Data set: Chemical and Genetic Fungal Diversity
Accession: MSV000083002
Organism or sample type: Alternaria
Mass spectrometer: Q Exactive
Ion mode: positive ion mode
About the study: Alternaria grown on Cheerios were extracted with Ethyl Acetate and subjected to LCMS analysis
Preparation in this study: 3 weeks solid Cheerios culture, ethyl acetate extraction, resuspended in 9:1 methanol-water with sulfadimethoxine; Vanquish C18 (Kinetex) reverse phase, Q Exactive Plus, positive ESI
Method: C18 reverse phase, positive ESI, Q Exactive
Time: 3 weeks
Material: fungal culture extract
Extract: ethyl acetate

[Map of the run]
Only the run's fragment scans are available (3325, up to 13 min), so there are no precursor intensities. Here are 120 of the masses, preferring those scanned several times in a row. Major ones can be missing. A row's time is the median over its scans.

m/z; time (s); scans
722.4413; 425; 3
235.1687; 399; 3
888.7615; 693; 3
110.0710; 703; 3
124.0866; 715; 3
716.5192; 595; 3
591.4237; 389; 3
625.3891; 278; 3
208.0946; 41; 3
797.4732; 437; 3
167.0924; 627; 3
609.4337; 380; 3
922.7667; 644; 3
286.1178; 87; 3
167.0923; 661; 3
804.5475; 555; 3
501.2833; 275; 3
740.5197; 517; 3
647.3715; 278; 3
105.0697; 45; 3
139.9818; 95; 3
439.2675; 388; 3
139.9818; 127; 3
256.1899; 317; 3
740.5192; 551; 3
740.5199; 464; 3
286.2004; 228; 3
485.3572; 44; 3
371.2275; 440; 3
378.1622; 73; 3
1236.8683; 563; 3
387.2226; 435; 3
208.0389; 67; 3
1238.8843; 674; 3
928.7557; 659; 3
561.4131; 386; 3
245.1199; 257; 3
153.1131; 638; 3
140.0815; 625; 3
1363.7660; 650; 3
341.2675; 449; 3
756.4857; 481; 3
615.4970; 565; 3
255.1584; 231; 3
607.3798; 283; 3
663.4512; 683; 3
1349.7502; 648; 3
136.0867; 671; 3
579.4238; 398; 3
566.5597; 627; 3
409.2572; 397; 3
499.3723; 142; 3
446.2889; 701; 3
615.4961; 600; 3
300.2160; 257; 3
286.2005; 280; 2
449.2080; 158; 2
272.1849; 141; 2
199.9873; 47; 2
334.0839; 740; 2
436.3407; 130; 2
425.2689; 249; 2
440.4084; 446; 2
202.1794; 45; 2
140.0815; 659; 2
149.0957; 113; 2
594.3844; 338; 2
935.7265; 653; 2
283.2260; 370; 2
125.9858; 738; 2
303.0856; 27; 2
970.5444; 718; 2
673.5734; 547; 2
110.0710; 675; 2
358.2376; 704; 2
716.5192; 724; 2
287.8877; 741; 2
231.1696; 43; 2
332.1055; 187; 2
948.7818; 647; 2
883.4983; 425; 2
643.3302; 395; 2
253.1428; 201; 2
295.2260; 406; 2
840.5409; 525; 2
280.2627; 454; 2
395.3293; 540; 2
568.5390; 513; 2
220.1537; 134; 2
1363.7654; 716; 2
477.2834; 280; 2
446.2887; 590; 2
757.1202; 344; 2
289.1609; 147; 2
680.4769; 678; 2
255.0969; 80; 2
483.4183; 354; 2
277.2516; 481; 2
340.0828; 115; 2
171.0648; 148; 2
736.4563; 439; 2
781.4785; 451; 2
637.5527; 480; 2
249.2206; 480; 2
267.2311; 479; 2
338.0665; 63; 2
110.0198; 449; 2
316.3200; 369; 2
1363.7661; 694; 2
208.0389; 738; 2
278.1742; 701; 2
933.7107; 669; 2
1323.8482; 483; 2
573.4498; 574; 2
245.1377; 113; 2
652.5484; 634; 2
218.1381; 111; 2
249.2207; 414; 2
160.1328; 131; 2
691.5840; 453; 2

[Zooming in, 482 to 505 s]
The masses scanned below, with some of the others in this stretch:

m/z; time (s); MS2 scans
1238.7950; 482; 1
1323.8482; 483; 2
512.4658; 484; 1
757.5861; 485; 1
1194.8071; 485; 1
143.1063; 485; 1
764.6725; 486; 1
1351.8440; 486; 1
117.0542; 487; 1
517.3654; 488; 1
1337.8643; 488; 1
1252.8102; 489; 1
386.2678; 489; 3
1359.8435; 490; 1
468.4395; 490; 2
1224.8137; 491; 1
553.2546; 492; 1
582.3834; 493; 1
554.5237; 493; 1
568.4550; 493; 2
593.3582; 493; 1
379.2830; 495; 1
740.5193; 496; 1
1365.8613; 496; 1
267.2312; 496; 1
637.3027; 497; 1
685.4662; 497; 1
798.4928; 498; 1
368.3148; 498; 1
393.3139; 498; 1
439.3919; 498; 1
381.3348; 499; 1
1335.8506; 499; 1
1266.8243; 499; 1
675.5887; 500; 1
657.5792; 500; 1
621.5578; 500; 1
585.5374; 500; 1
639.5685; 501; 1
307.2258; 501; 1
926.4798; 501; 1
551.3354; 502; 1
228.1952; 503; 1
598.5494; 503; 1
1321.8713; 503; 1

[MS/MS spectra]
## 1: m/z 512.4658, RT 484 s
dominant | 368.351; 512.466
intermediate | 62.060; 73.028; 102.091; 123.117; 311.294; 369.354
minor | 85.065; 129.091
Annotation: Ion formula C31H62NO4+; adduct and structure open. Estimated probability 0.97. Class: Fatty Acyls.
Fragment ions: 62.060 = C2H8NO+ | 73.028 = C3H5O2+ | 85.065 = C5H9O+ | 102.091 = C5H12NO+ | 123.117 = C9H15+ | 129.091 = C7H13O2+ | 311.294 = C20H39O2+ | 368.351 = C23H46NO2+ | 512.466 = precursor

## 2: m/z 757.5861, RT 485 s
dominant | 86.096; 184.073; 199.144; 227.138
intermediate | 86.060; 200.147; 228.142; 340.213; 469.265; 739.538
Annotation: Low-mass fragments fit 86.096 C5H12N+, 86.060 C4H8NO+. No formula scored well. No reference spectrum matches.

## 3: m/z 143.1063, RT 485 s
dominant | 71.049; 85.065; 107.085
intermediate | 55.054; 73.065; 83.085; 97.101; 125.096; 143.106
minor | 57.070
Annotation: Likely formula C8H14O2 ([M+H]+, ion C8H15O2+). Estimated probability 0.89.
Fragment ions: 55.054 = C4H7+ (C4H8O2 lost) | 57.070 = C4H9+ (C4H6O2 lost) | 71.049 = C4H7O+ (C4H8O lost) | 73.065 = C4H9O+ (C4H6O lost) | 83.085 = C6H11+ (C2H4O2 lost) | 85.065 = C5H9O+ (C3H6O lost) | 97.101 = C7H13+ (CH2O2 lost) | 107.085 = C8H11+ (2 H2O lost) | 125.096 = C8H13O+ (H2O lost) | 143.106 = precursor

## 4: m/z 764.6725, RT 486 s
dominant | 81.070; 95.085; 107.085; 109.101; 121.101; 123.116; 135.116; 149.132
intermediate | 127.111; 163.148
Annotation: Low-mass fragments fit 163.148 C12H19+, 149.132 C11H17+, 135.116 C10H15+, 127.111 C8H15O+, 123.116 C9H15+, 109.101 C8H13+, 107.085 C8H11+, 95.085 C7H11+, 81.070 C6H9+. No formula scored well. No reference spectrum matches.

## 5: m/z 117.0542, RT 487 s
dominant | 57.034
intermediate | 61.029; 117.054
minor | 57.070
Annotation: Likely formula C5H8O3 ([M+H]+, ion C5H9O3+). Estimated probability 0.75.
Fragment ions: 57.034 = C3H5O+ (C2H4O2 lost) | 61.029 = C2H5O2+ (C3H4O lost) | 117.054 = precursor

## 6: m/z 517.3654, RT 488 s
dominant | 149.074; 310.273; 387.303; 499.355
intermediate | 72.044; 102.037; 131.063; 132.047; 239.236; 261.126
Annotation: Likely formula C27H52N2O5S ([M+H]+, ion C27H53N2O5S+). Estimated probability 0.98.
Ranked candidates for C27H52N2O5S [M+H]+: CCCCCCCCCCCCCCCC(=O)SCCNC(=O)CCNC(=O)C(O)C(C)(C)CO (in silico) 0.14 | CC(C)CCCCCCCCCCCCC(=O)SCCNC(=O)CCNC(=O)C(O)C(C)(C)CO (in silico) 0.03 | none of these 0.83
Fragment ions: 72.044 = C3H6NO+ | 102.037 = C4H8NS+ | 131.063 = C5H11N2S+ | 132.047 = C5H10NOS+ | 149.074 = C5H13N2OS+ | 239.236 = C16H31O+ | 310.273 = C19H36NO2+ | 387.303 = C21H43N2O2S+ | 499.355 = C27H51N2O4S+ (H2O lost)

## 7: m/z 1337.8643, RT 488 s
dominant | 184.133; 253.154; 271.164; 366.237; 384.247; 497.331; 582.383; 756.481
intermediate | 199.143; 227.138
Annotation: No formula scored well. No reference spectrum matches.

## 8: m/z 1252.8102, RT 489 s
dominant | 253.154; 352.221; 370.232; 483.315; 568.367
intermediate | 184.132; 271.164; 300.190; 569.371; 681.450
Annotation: No formula scored well. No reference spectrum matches.

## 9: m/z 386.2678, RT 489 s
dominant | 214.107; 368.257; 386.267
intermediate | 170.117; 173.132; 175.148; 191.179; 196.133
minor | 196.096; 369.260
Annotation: Likely formula C24H35NO3 ([M+H]+, ion C24H36NO3+). Estimated probability 0.92.
Fragment ions: 170.117 = C9H16NO2+ | 173.132 = C13H17+ | 175.148 = C13H19+ | 191.179 = C14H23+ | 196.096 = C10H14NO3+ | 196.133 = C11H18NO2+ | 368.257 = C24H34NO2+ (H2O lost) | 386.267 = precursor

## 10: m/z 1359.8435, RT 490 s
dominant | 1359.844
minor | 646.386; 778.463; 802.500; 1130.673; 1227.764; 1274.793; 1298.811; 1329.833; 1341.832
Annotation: Precursor loses H2O to 1341.832, CH2O to 1329.833. No formula scored well. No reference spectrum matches.

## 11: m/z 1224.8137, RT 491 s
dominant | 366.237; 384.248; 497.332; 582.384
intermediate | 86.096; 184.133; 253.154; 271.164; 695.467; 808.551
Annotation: Low-mass fragments fit 86.096 C5H12N+. No formula scored well. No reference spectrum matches.

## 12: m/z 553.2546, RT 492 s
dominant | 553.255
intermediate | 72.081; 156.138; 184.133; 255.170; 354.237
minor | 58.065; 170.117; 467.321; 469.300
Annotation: Low-mass fragments fit 170.117 C9H16NO2+, 156.138 C9H18NO+, 72.081 C4H10N+, 58.065 C3H8N+. No formula scored well. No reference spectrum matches.

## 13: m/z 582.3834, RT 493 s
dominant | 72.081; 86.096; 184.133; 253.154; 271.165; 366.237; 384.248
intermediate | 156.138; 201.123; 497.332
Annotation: Low-mass fragments fit 156.138 C9H18NO+, 86.096 C5H12N+, 72.081 C4H10N+. No formula scored well. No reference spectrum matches.

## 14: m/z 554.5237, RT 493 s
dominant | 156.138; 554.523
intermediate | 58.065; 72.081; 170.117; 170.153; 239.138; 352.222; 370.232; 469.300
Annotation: Ranked ion formulas (unconfirmed): C33H68N3O3+, score 0.88. If right, neutral C33H67N3O3, [M+H]+. Under C33H68N3O3+: fragments: 170.153 C10H20NO+, 170.117 C9H16NO2+, 156.138 C9H18NO+, 72.081 C4H10N+, 58.065 C3H8N+. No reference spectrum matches.

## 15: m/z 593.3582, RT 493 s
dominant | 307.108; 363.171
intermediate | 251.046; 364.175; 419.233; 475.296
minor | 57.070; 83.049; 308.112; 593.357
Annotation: Low-mass fragments fit 83.049 C5H7O+, 57.070 C4H9+. No formula scored well. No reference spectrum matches.

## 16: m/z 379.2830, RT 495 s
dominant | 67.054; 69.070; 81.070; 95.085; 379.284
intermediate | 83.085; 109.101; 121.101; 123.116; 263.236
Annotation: Ion formula C23H39O4+; adduct and structure open. Estimated probability 1.00.
Fragment ions: 67.054 = C5H7+ | 69.070 = C5H9+ | 81.070 = C6H9+ | 83.085 = C6H11+ | 95.085 = C7H11+ | 109.101 = C8H13+ | 123.116 = C9H15+ | 263.236 = C18H31O+ | 379.284 = precursor

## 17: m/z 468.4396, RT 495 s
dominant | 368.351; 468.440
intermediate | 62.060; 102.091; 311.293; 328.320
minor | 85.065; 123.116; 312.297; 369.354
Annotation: Likely CCCCCCCCCCCCCCCCCC(=O)OCCN1C(C)(C)CC(O)CC1(C)C or a close isomer (C29H57NO3, [M+H]+). Estimated probability 0.71. Class: Fatty Acyls.
Fragment ions: 62.060 = C2H8NO+ | 85.065 = C5H9O+ | 102.091 = C5H12NO+ | 123.116 = C9H15+ | 311.293 = C20H39O2+ | 328.320 = C20H42NO2+ | 368.351 = C23H46NO2+ | 468.440 = precursor

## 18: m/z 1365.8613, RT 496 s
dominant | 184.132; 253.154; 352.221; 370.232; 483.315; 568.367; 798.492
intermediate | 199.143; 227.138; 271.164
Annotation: No formula scored well. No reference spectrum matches.

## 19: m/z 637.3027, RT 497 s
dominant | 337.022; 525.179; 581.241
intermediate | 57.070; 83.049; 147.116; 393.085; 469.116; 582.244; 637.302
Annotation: Tentative composition C33H51O8P2+. Estimated probability 0.58.
Ranked candidates for C33H50O8P2 [M+H]+: CC(C)(C)c1ccc(OP2(=O)OCC3(CO2)COP(=O)(Oc2ccc(C(C)(C)C)cc2C(C)(C)C)OC3)c(C(C)(C)C)c1 0.47 | none of these 0.53
Fragment ions: 57.070 = C4H9+ | 83.049 = C5H7O+ | 147.116 = C11H15+ | 337.022 = C11H15O8P2+ | 393.085 = C15H23O8P2+ | 469.116 = C21H27O8P2+ | 525.179 = C25H35O8P2+ | 581.241 = C29H43O8P2+ (C4H8 lost) | 637.302 = precursor

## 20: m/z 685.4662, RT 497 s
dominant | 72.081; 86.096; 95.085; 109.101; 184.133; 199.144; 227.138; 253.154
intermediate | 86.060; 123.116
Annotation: Low-mass fragments fit 123.116 C9H15+, 109.101 C8H13+, 95.085 C7H11+, 86.096 C5H12N+, 86.060 C4H8NO+, 72.081 C4H10N+. No formula scored well. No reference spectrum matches.

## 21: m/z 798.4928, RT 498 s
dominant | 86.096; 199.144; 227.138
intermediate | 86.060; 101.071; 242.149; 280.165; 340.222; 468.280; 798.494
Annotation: Likely formula C38H67N7O11 ([M+H]+, ion C38H68N7O11+). Estimated probability 0.80.
Fragment ions: 86.060 = C4H8NO+ | 86.096 = C5H12N+ | 101.071 = C4H9N2O+ | 199.144 = C10H19N2O2+ | 227.138 = C11H19N2O3+ | 242.149 = C11H20N3O3+ | 280.165 = C14H22N3O3+ | 340.222 = C17H30N3O4+ | 798.494 = precursor

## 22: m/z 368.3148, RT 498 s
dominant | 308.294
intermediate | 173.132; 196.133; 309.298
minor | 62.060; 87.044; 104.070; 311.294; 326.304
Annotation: [M+H]+ of C22H41NO3; a weak lead is 2-[[(Z)-octadec-9-enoyl]amino]ethyl acetate, CCCCCCCCC=CCCCCCCCC(=O)NCCOC(C)=O or something close to it. Estimated probability 0.60. Class: Fatty Acyls.
Fragment ions: 62.060 = C2H8NO+ | 87.044 = C4H7O2+ | 104.070 = C4H10NO2+ | 173.132 = C13H17+ | 196.133 = C11H18NO2+ | 308.294 = C20H38NO+ (C2H4O2 lost) | 311.294 = C20H39O2+ (C2H3NO lost) | 326.304 = C20H40NO2+ (C2H2O lost)

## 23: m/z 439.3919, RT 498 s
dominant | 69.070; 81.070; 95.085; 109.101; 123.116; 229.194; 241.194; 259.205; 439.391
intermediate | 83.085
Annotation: Ion formula C31H51O+; adduct and structure open. Estimated probability 1.00.
Fragment ions: 69.070 = C5H9+ | 81.070 = C6H9+ | 83.085 = C6H11+ | 95.085 = C7H11+ | 109.101 = C8H13+ | 123.116 = C9H15+ | 229.194 = C17H25+ | 241.194 = C18H25+ | 259.205 = C18H27O+ | 439.391 = precursor

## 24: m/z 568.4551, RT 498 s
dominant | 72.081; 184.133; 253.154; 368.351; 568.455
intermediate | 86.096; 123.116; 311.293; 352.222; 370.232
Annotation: Likely formula C33H61NO6 ([M+H]+, ion C33H62NO6+). Estimated probability 0.88. Class: Fatty Acyls. This scan alone may not settle the call.
Ranked candidates for C33H61NO6 [M+H]+: CCCCCCCCCCCCCCCCCC(=O)OCCN1C(C)(C)CC(OC(=O)CCC(=O)O)CC1(C)C (in silico) 0.18 | none of these 0.82
Fragment ions: 72.081 = C4H10N+ | 86.096 = C5H12N+ | 123.116 = C9H15+ | 184.133 = C10H18NO2+ | 311.293 = C20H39O2+ | 368.351 = C23H46NO2+ | 568.455 = precursor

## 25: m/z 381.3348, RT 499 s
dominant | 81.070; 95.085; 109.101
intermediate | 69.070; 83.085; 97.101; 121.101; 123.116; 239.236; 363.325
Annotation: A weak lead: FA 24:2;O, C24H44O3, [M+H]+. Estimated probability 0.52.
Fragment ions: 69.070 = C5H9+ | 81.070 = C6H9+ | 83.085 = C6H11+ | 95.085 = C7H11+ | 97.101 = C7H13+ | 109.101 = C8H13+ | 123.116 = C9H15+ | 239.236 = C16H31O+ | 363.325 = C24H43O2+ (H2O lost)

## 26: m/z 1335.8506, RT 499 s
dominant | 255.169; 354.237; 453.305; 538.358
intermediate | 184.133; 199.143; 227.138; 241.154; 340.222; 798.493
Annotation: No formula scored well. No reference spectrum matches.

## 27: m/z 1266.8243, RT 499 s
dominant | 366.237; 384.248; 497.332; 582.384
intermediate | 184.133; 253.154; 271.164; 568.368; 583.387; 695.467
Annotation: No formula scored well. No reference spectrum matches.

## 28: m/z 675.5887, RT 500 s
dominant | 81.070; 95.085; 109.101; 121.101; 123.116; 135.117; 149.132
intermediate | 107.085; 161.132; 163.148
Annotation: C43H79O5+ fits the precursor's mass; [M+H]+ of C43H78O5. Structure not assigned.
Fragment ions: 81.070 = C6H9+ | 95.085 = C7H11+ | 107.085 = C8H11+ | 109.101 = C8H13+ | 123.116 = C9H15+ | 135.117 = C10H15+ | 149.132 = C11H17+ | 161.132 = C12H17+ | 163.148 = C12H19+

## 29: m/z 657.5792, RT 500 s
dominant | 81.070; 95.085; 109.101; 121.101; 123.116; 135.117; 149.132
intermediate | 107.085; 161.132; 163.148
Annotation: Elutes with scan 28, and together they fit one molecule, C43H78O5, as [M+H]+ there and [M+H-H2O]+ here. Going by this scan only: Ranked ion formulas (unconfirmed): C43H77O4+, score 0.86. If right, neutral C43H76O4, [M+H]+. Under C43H77O4+: peaks explained: 163.148 C12H19+, 161.132 C12H17+, 149.132 C11H17+, 135.117 C10H15+, 123.116 C9H15+, 109.101 C8H13+, 107.085 C8H11+, 95.085 C7H11+, 81.070 C6H9+. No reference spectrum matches.

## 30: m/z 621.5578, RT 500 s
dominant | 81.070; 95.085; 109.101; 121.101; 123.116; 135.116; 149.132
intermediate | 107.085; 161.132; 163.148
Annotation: Level 4: C43H73O2+.
Fragment ions: 81.070 = C6H9+ | 95.085 = C7H11+ | 107.085 = C8H11+ | 109.101 = C8H13+ | 123.116 = C9H15+ | 135.116 = C10H15+ | 149.132 = C11H17+ | 161.132 = C12H17+ | 163.148 = C12H19+

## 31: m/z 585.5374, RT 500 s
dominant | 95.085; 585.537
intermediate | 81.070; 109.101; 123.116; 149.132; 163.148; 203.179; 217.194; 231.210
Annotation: Ranked ion formulas (unconfirmed): C43H69+, score 0.82. Under C43H69+: fragment formulas: 231.210 C17H27+, 217.194 C16H25+, 203.179 C15H23+, 163.148 C12H19+, 149.132 C11H17+, 123.116 C9H15+, 109.101 C8H13+, 95.085 C7H11+, 81.070 C6H9+. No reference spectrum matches.

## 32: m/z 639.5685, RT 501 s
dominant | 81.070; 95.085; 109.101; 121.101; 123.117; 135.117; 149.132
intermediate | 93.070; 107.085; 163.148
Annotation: Elutes with scan 28, and the two masses fit one molecule, C43H78O5, as [M+H]+ there and [M+H-2H2O]+ here. Without that clue: Ranked ion formulas (unconfirmed): C43H75O3+, score 0.81. If right, neutral C43H74O3, [M+H]+. Under C43H75O3+: assigned product ions: 163.148 C12H19+, 149.132 C11H17+, 135.117 C10H15+, 123.117 C9H15+, 109.101 C8H13+, 107.085 C8H11+, 95.085 C7H11+, 93.070 C7H9+, 81.070 C6H9+. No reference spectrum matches.

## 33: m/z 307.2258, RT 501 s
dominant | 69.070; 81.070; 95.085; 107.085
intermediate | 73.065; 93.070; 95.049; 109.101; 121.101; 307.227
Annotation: Ion formula C19H31O3+; adduct and structure open. Estimated probability 1.00.
Fragment ions: 69.070 = C5H9+ | 73.065 = C4H9O+ | 81.070 = C6H9+ | 93.070 = C7H9+ | 95.049 = C6H7O+ | 95.085 = C7H11+ | 107.085 = C8H11+ | 109.101 = C8H13+ | 307.227 = precursor

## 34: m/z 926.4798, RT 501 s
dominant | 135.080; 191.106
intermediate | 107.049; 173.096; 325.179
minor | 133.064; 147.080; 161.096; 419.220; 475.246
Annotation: Tentatively CC(C)(c1ccc(OCC(O)COc2ccc(C(C)(C)c3ccc(OCC4CO4)cc3)cc2)cc1)c1ccc(OCC(O)COc2ccc(C(C)(C)c3ccc(OCC4CO4)cc3)cc2)cc1 (C57H64O10, [M+NH4]+). Estimated probability 0.65. Class: Benzene and substituted derivatives.
Ranked candidates for C57H64O10 [M+NH4]+: CC(C)(c1ccc(OCC(O)COc2ccc(C(C)(C)c3ccc(OCC4CO4)cc3)cc2)cc1)c1ccc(OCC(O)COc2ccc(C(C)(C)c3ccc(OCC4CO4)cc3)cc2)cc1 0.65 | none of these 0.35
Fragment ions: 107.049 = C7H7O+ | 133.064 = C9H9O+ | 135.080 = C9H11O+ | 147.080 = C10H11O+ | 161.096 = C11H13O+ | 173.096 = C12H13O+ | 191.106 = C12H15O2+ | 325.179 = C21H25O3+ | 419.220 = C27H31O4+ | 475.246 = C30H35O5+

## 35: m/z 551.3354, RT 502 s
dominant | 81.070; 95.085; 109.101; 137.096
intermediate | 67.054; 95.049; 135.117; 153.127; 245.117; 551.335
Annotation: Tentative composition C34H47O6+. Estimated probability 0.57.
Fragment ions: 67.054 = C5H7+ | 81.070 = C6H9+ | 95.049 = C6H7O+ | 95.085 = C7H11+ | 109.101 = C8H13+ | 135.117 = C10H15+ | 137.096 = C9H13O+ | 153.127 = C10H17O+ | 245.117 = C15H17O3+ | 551.335 = precursor

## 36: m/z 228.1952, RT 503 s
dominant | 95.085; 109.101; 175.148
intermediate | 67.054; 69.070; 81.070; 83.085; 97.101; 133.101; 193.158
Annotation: Ion formula C13H26NO2+; adduct and structure open. Estimated probability 1.00.
Fragment ions: 67.054 = C5H7+ | 69.070 = C5H9+ | 81.070 = C6H9+ | 83.085 = C6H11+ | 95.085 = C7H11+ | 97.101 = C7H13+ | 109.101 = C8H13+ | 133.101 = C10H13+ | 175.148 = C13H19+ (2 H2O + NH3 lost) | 193.158 = C13H21O+ (H2O + NH3 lost)

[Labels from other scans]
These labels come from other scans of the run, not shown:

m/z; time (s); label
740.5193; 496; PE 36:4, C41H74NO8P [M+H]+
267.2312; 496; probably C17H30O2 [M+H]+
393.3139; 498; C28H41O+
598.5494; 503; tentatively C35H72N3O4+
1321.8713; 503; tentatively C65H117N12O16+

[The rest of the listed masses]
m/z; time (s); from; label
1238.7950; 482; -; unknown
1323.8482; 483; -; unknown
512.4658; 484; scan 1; C31H62NO4+
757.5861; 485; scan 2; unknown
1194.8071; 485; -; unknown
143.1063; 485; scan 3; probably C8H14O2 [M+H]+
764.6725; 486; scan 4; unknown
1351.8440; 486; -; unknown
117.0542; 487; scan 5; probably C5H8O3 [M+H]+
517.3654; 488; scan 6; probably C27H52N2O5S [M+H]+
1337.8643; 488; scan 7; unknown
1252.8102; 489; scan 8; unknown
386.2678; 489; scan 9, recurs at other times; probably C24H35NO3 [M+H]+ (perhaps background, or a peak's tail)
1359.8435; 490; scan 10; unknown
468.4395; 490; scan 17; likely CCCCCCCCCCCCCCCCCC(=O)OCCN1C(C)(C)CC(O)CC1(C)C or an isomer, C29H57NO3 [M+H]+, usually a lab contaminant
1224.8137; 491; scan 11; unknown
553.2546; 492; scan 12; unknown
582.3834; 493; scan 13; unknown
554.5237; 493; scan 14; unknown
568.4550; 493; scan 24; probably C33H61NO6 [M+H]+
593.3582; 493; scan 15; unknown
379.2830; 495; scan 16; C23H39O4+
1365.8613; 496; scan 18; unknown
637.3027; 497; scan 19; tentatively C33H51O8P2+
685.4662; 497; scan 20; unknown
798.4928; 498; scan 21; probably C38H67N7O11 [M+H]+
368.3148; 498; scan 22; tentatively 2-[[(Z)-octadec-9-enoyl]amino]ethyl acetate or an isomer, C22H41NO3 [M+H]+, usually a lab contaminant
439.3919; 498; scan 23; C31H51O+
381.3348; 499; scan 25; tentatively FA 24:2;O, C24H44O3 [M+H]+
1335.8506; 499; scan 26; unknown
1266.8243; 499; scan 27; unknown
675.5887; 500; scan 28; probably C43H78O5 [M+H]+
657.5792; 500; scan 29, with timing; probably [M+H-H2O]+ of the molecule that gives 675.5887 (C43H78O5)
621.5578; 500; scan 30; C43H73O2+
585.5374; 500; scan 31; unknown
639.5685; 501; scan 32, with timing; probably [M+H-2H2O]+ of the molecule that gives 675.5887 (C43H78O5)
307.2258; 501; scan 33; C19H31O3+
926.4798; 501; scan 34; tentatively CC(C)(c1ccc(OCC(O)COc2ccc(C(C)(C)c3ccc(OCC4CO4)cc3)cc2)cc1)c1ccc(OCC(O)COc2ccc(C(C)(C)c3ccc(OCC4CO4)cc3)cc2)cc1, C57H64O10 [M+NH4]+, usually a lab contaminant
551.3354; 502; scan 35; tentatively C34H47O6+
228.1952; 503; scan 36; C13H26NO2+

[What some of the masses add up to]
- At 500 s, 3 masses probably come from one molecule, C43H78O5: 675.5887 [M+H]+, 657.5792 [M+H-H2O]+ and 639.5685 [M+H-2H2O]+.